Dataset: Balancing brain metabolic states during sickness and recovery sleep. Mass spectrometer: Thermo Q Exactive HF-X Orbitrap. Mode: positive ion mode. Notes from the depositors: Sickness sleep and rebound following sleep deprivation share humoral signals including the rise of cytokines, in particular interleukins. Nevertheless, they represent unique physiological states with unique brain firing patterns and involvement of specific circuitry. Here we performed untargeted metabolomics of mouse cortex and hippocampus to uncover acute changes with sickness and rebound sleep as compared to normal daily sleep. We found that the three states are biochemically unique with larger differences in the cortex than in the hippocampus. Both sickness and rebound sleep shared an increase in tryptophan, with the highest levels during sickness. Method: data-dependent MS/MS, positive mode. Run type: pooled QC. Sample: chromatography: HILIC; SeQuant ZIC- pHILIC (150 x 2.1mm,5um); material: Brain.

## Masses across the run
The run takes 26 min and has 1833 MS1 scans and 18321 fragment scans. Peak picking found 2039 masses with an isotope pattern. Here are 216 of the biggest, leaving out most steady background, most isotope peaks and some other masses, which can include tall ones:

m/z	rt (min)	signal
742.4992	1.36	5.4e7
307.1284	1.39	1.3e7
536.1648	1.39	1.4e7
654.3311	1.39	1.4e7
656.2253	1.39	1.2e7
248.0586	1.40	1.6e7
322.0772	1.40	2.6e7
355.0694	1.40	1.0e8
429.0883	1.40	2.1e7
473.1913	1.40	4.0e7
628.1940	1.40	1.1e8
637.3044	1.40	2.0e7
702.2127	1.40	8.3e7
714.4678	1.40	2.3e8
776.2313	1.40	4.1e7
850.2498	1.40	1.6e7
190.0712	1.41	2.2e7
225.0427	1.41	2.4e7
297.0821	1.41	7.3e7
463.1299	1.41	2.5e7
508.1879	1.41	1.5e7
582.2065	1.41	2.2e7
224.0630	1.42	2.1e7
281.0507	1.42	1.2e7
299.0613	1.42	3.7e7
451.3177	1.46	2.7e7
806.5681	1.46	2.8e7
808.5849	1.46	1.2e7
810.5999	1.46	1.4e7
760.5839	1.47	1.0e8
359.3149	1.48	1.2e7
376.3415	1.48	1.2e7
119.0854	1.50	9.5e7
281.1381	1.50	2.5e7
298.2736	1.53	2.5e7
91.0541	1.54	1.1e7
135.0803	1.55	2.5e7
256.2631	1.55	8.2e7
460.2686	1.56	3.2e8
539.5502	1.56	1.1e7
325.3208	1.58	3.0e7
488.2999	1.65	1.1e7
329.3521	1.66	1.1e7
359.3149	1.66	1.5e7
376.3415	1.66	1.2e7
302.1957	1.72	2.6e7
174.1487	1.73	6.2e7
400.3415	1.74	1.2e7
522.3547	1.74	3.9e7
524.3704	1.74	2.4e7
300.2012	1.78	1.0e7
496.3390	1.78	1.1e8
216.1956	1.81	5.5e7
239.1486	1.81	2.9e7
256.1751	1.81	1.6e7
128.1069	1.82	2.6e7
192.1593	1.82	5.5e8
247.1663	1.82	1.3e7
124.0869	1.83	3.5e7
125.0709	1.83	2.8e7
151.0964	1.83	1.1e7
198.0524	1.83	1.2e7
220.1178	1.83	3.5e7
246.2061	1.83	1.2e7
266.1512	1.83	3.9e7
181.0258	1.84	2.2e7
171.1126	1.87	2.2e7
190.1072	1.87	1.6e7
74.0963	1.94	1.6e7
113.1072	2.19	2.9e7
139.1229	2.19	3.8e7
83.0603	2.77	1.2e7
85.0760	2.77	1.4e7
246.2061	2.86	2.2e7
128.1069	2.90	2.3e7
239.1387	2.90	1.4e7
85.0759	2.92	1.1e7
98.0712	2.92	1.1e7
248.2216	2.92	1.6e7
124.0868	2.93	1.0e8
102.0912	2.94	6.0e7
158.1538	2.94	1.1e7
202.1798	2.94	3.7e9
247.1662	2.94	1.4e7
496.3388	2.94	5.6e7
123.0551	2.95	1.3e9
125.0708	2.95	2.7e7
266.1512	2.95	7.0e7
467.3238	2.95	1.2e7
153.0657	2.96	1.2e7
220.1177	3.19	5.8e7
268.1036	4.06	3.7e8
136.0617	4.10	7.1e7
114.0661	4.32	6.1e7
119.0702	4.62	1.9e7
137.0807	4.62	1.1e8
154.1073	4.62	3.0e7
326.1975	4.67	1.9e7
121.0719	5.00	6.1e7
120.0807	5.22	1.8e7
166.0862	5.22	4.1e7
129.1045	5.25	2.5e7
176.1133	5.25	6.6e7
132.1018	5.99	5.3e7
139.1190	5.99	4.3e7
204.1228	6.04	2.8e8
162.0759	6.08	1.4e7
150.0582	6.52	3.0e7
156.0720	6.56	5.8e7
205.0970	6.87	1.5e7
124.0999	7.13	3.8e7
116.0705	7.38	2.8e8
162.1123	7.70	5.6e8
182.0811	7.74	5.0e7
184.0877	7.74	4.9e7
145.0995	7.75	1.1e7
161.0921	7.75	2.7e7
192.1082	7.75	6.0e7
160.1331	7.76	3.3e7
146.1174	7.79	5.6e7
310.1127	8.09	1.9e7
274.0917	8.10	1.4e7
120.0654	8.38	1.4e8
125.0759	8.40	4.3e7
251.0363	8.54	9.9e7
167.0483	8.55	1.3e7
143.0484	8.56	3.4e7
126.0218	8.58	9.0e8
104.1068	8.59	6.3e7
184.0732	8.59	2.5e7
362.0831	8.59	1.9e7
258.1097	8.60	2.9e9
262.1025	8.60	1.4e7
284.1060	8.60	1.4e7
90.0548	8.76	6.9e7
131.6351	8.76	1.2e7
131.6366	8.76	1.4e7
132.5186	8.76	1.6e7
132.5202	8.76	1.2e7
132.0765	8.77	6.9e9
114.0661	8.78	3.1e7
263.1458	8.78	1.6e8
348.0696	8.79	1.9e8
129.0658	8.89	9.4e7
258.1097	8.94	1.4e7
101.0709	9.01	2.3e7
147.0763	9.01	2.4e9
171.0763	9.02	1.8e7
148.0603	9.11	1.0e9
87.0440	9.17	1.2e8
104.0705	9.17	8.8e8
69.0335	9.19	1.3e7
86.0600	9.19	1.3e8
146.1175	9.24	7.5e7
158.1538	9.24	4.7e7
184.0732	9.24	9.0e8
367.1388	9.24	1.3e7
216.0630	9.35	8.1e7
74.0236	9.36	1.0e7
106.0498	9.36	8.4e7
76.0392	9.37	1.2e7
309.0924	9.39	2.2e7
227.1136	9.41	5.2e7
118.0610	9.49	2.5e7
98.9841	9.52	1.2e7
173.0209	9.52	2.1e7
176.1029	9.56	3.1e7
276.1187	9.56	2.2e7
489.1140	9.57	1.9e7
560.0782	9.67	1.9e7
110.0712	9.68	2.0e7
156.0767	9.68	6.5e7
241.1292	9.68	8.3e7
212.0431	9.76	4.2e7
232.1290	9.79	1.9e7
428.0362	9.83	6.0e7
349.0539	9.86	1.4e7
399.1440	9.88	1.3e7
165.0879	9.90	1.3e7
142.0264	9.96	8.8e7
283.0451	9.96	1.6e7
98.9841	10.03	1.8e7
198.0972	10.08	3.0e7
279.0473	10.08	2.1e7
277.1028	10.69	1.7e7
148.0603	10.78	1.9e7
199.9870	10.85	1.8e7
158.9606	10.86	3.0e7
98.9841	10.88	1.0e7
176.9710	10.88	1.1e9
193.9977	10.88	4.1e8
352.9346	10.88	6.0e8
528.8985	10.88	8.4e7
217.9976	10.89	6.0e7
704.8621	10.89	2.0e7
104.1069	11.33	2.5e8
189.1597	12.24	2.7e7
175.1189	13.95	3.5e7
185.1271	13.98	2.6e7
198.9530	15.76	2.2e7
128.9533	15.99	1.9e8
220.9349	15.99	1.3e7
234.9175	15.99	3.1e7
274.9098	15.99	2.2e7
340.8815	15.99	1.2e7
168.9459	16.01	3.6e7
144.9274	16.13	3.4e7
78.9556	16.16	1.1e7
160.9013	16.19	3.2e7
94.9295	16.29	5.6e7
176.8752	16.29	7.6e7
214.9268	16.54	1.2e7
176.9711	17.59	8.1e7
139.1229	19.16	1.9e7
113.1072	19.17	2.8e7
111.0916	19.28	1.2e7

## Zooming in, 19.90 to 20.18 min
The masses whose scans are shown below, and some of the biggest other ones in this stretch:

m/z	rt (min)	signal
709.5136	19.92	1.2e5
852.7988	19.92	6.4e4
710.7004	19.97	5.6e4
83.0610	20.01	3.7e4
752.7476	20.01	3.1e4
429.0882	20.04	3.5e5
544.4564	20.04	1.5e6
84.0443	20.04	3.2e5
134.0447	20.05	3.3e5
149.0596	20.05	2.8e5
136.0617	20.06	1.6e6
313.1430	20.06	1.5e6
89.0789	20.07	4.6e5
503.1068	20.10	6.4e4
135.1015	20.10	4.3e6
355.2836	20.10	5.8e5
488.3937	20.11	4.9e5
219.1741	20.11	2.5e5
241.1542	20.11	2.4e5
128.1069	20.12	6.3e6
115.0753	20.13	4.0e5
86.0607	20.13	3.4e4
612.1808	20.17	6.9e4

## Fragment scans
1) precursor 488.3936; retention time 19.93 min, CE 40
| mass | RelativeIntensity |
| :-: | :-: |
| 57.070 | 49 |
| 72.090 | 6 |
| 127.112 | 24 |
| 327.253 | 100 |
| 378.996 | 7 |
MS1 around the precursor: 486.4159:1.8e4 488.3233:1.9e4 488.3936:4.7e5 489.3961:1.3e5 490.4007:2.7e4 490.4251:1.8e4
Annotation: Ion formula probably C27H54NO6+.
Annotated peaks: 57.070: C4H9+; 127.112: C8H15O+; 327.253: C19H35O4+

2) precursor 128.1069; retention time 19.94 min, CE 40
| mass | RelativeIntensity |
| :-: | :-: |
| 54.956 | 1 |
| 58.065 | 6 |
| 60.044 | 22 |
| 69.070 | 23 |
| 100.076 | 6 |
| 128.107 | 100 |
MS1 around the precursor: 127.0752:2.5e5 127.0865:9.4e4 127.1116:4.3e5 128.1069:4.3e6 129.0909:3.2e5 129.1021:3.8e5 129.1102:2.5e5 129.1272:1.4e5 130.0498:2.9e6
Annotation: Ion formula C7H14NO+; adduct and structure open. Confidence 1.00.
Annotated peaks: 58.065: C3H8N+; 60.044: C2H6NO+; 69.070: C5H9+; 100.076: C5H10NO+; 128.107: C7H14NO+ precursor

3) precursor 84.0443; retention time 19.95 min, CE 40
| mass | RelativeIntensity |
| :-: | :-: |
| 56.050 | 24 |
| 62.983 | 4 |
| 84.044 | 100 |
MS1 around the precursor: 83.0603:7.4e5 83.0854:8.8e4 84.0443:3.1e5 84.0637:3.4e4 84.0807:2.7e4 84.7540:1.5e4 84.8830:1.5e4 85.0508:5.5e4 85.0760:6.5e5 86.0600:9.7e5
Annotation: Ion formula C4H6NO+; adduct and structure open. Possibly formed in the source. Confidence 0.93.
Annotated peaks: 56.050: C3H6N+; 84.044: C4H6NO+ precursor

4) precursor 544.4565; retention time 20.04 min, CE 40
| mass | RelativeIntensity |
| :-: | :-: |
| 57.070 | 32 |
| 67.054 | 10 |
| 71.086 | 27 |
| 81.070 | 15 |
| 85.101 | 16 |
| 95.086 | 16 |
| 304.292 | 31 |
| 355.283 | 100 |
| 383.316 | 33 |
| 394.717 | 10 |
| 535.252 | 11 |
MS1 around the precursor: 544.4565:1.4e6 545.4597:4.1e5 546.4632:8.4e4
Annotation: Likely formula C31H58O6 ([M+NH4]+, ion C31H62NO6+). Confidence 0.95.
Annotated peaks: 57.070: C4H9+; 67.054: C5H7+; 71.086: C5H11+; 81.070: C6H9+; 85.101: C6H13+; 95.086: C7H11+; 355.283: C21H39O4+; 383.316: C23H43O4+

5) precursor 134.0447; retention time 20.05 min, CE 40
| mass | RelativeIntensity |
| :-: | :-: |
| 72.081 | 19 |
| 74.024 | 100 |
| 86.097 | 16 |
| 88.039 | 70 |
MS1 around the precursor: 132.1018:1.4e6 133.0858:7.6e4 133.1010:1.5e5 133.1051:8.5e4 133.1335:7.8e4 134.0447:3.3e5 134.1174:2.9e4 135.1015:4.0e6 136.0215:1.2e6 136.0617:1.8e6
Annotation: C4H7NO4, seen as [M+H]+; assigned to Aspartic acid, NC(CC(=O)O)C(=O)O. Confidence 0.96.
Chance of each structure for C4H7NO4 [M+H]+: Aspartic acid, NC(CC(=O)O)C(=O)O 0.96; other 0.04
Annotated peaks: 74.024: C2H4NO2+; 88.039: C3H6NO2+

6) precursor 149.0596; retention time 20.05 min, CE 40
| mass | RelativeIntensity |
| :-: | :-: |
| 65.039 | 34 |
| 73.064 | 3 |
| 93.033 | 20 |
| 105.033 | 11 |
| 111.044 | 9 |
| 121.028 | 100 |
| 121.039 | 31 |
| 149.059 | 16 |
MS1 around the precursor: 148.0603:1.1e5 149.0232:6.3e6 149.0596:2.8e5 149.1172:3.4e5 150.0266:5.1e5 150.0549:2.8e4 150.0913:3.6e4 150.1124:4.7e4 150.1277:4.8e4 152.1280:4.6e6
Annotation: Ion formula C9H9O2+; adduct and structure open. Confidence 1.00.
Chance of each structure for C9H10O3 [M+H-H2O]+: Ethyl salicylate, CCOC(=O)c1ccccc1O 0.20; 2-Ethoxybenzoic acid, CCOc1ccccc1C(=O)O 0.03; other 0.77
Annotated peaks: 65.039: C5H5+; 93.033: C6H5O+; 105.033: C7H5O+; 111.044: C6H7O2+; 121.028: C7H5O2+; 149.059: C9H9O2+ precursor

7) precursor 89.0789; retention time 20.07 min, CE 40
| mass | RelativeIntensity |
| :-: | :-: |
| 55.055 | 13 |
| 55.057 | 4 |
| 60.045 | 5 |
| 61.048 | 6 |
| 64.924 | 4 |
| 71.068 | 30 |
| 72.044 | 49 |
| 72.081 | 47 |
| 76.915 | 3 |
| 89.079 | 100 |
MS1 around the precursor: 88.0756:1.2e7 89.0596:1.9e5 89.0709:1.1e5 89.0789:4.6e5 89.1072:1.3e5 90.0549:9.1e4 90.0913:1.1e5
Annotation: Ion formula C4H10NO+; adduct and structure open. What was isolated is the M+1 isotope of that ion. The spectrum may be mixed.

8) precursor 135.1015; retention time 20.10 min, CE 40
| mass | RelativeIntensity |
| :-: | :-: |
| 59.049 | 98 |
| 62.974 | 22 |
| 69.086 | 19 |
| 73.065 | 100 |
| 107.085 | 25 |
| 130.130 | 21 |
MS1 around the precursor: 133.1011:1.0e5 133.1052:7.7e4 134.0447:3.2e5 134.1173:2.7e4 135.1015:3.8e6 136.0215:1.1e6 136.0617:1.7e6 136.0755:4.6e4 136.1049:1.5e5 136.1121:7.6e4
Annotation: Likely formula C6H14O3 ([M+H]+, ion C6H15O3+). Confidence 0.74.
Chance of each structure for C6H14O3 [M+H]+: Diglyme, COCCOCCOC 0.44; 1,2,6-Hexanetriol, OCCCCC(O)CO 0.15; 1-(1-methoxypropoxy)ethanol, CCC(OC)OC(C)O 0.05; poly(propylene glycol) macromolecule, CC(O)COC(C)CO 0.04; other 0.32
Annotated peaks: 59.049: C3H7O+; 73.065: C4H9O+

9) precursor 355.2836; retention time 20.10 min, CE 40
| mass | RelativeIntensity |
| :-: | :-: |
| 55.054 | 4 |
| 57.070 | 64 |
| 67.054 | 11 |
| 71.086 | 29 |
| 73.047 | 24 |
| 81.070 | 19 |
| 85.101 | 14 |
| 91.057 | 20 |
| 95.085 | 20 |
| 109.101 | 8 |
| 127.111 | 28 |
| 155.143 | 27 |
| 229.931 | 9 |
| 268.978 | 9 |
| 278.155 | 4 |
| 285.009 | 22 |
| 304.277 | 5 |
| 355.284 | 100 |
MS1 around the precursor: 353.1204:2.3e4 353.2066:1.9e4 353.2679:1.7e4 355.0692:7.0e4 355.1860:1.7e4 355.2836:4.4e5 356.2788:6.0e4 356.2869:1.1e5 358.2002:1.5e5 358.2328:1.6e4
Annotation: Ion formula C21H39O4+; adduct and structure open. Possibly formed in the source. Confidence 0.98.
Annotated peaks: 55.054: C4H7+; 57.070: C4H9+; 67.054: C5H7+; 71.086: C5H11+; 81.070: C6H9+; 85.101: C6H13+; 95.085: C7H11+; 109.101: C8H13+; 127.111: C8H15O+; 155.143: C10H19O+; 355.284: C21H39O4+ precursor

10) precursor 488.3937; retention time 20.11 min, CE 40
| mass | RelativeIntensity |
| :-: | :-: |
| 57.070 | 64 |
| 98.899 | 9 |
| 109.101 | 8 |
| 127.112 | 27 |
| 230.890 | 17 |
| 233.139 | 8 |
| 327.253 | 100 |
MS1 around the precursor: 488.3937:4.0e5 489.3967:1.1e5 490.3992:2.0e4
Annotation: Ion formula C27H54NO6+; adduct and structure open. Confidence 1.00.
Annotated peaks: 57.070: C4H9+; 109.101: C8H13+; 127.112: C8H15O+; 233.139: C11H21O5+; 327.253: C19H35O4+

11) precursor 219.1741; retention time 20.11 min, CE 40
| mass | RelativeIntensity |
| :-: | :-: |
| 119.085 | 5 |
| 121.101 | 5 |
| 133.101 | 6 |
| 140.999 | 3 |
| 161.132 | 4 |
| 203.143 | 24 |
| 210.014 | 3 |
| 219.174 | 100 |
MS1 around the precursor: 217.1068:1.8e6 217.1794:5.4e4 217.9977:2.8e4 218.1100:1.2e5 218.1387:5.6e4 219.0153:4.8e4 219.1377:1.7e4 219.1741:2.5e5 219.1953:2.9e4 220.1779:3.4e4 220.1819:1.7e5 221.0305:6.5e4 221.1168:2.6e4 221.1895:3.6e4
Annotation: Ion formula C15H23O+; adduct and structure open. Confidence 1.00.
Annotated peaks: 119.085: C9H11+; 121.101: C9H13+; 133.101: C10H13+; 161.132: C12H17+; 203.143: C14H19O+; 219.174: C15H23O+ precursor

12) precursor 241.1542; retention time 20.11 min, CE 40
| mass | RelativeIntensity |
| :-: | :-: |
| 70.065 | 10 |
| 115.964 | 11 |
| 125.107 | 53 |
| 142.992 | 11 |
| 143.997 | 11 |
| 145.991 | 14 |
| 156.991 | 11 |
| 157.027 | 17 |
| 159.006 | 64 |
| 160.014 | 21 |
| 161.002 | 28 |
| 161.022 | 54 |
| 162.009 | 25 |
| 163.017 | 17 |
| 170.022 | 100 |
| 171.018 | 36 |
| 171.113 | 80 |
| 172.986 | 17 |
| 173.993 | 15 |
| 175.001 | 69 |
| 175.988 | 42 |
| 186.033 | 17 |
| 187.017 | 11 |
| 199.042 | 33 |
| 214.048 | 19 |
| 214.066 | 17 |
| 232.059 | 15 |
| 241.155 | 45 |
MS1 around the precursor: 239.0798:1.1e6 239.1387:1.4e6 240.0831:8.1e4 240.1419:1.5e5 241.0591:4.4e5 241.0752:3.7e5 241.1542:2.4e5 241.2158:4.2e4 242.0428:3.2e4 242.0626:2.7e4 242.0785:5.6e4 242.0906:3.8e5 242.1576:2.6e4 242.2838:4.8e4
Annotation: Ion formula probably C12H21N2O3+. Some main peaks are unassigned, so the spectrum may be mixed. The spectrum may be mixed.

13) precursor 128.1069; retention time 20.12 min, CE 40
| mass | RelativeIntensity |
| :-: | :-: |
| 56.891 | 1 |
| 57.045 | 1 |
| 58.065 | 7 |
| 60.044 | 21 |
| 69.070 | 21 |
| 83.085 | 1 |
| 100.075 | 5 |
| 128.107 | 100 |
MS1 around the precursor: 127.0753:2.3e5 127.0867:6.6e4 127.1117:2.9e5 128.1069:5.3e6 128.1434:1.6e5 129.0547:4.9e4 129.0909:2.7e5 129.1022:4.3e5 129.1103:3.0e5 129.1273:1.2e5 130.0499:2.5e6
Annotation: Ion formula C7H14NO+; adduct and structure open. Confidence 1.00.
Annotated peaks: 58.065: C3H8N+; 60.044: C2H6NO+; 69.070: C5H9+; 83.085: C6H11+; 100.075: C5H10NO+; 128.107: C7H14NO+ precursor

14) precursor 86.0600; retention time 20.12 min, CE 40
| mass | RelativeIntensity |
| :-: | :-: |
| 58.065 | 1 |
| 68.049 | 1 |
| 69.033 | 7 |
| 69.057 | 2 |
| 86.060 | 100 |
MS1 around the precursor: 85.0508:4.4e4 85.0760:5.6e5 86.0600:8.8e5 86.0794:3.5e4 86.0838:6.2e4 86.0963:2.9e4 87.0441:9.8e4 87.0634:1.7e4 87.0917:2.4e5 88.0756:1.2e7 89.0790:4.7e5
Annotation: [M+H]+ of C4H7NO; a weak lead is 2-Pyrrolidinone, OC1=NCCC1 or something close to it. Confidence 0.65.
Chance of each structure: 2-Pyrrolidinone, OC1=NCCC1 as [M+H]+ 0.32; gamma-Aminobutyric acid, NCCCC(=O)O as [M+H-H2O]+ 0.05; other 0.63
Annotated peaks: 58.065: C3H8N+; 68.049: C4H6N+; 69.033: C4H5O+; 86.060: C4H8NO+ precursor

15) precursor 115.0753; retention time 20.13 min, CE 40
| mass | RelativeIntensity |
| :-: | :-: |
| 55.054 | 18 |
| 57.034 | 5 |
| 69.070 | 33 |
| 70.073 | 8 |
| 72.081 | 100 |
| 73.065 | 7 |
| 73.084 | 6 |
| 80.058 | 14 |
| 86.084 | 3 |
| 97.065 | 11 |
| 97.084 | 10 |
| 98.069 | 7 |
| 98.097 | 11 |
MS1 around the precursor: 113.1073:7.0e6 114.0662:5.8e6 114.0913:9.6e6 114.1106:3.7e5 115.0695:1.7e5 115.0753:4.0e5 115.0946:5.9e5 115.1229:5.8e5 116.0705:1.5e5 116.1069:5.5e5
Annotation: Likely formula C6H10O2 ([M+H]+, ion C6H11O2+). The spectrum may be mixed.

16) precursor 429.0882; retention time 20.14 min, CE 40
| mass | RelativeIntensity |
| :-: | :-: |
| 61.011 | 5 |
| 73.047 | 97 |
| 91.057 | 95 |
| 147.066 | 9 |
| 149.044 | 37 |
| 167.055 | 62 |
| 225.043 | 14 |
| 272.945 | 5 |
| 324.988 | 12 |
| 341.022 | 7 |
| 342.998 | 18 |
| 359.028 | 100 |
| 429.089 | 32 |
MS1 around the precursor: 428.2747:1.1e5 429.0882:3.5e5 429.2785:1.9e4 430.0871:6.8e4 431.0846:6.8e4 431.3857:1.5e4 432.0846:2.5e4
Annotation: Reads as siloxane background ion. Confidence 0.95.

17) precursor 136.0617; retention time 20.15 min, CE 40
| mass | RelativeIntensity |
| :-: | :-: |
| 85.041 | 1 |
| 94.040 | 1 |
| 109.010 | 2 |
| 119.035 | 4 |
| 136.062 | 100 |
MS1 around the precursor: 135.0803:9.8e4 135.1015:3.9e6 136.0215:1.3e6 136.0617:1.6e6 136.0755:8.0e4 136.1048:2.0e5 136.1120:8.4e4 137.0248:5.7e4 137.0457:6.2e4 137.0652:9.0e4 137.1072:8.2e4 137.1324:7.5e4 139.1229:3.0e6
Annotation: Ion formula C5H6N5+; adduct and structure open. Confidence 1.00.
Annotated peaks: 94.040: C4H4N3+; 119.035: C5H3N4+; 136.062: C5H6N5+ precursor

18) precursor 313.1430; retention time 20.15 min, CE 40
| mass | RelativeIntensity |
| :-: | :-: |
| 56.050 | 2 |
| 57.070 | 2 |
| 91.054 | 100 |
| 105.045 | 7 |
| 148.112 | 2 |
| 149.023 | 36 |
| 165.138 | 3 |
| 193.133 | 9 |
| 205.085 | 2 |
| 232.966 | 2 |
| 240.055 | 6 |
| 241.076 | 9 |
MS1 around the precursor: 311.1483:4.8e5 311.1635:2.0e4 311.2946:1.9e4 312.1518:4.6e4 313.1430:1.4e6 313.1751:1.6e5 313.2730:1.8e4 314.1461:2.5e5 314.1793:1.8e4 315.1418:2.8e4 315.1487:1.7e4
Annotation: By mass alone: 105.045 C6H5N2+, 91.054 C7H7+. Formula: undetermined. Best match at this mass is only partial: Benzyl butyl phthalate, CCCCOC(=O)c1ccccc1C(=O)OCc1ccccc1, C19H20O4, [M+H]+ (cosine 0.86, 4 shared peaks).

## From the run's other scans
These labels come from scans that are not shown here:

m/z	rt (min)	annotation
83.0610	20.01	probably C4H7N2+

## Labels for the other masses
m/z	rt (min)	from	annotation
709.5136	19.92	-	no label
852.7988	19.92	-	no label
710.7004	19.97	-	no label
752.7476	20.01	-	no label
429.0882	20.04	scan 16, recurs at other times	probably a siloxane background ion (perhaps background, or a peak's tail)
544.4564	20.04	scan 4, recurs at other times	probably C31H58O6 [M+NH4]+ (perhaps background, or a peak's tail)
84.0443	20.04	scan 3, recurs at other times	probably C4H6NO+ (perhaps background, or a peak's tail)
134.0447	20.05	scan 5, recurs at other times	Aspartic acid, C4H7NO4 [M+H]+ (perhaps background, or a peak's tail)
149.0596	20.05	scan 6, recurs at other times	C9H9O2+ (perhaps background, or a peak's tail)
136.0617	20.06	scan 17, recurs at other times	C5H6N5+ (perhaps background, or a peak's tail)
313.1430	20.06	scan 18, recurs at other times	no label (perhaps background, or a peak's tail)
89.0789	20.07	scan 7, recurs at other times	perhaps an isotope peak of C4H10NO+ (perhaps background, or a peak's tail)
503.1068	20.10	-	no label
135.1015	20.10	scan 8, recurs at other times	probably C6H14O3 [M+H]+ (perhaps background, or a peak's tail)
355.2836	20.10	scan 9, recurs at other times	C21H39O4+ (perhaps background, or a peak's tail)
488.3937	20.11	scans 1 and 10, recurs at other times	tentatively C27H54NO6+ (perhaps background, or a peak's tail)
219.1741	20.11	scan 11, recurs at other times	C15H23O+ (perhaps background, or a peak's tail)
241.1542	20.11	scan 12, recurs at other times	tentatively C12H21N2O3+ (the spectrum may be mixed) (perhaps background, or a peak's tail)
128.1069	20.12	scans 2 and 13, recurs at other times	C7H14NO+ (perhaps background, or a peak's tail)
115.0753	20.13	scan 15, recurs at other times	probably C6H10O2 [M+H]+ (the spectrum may be mixed) (perhaps background, or a peak's tail)
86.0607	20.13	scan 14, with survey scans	probably an isotope peak of 84.0637, and not the ion that its scan alone suggests
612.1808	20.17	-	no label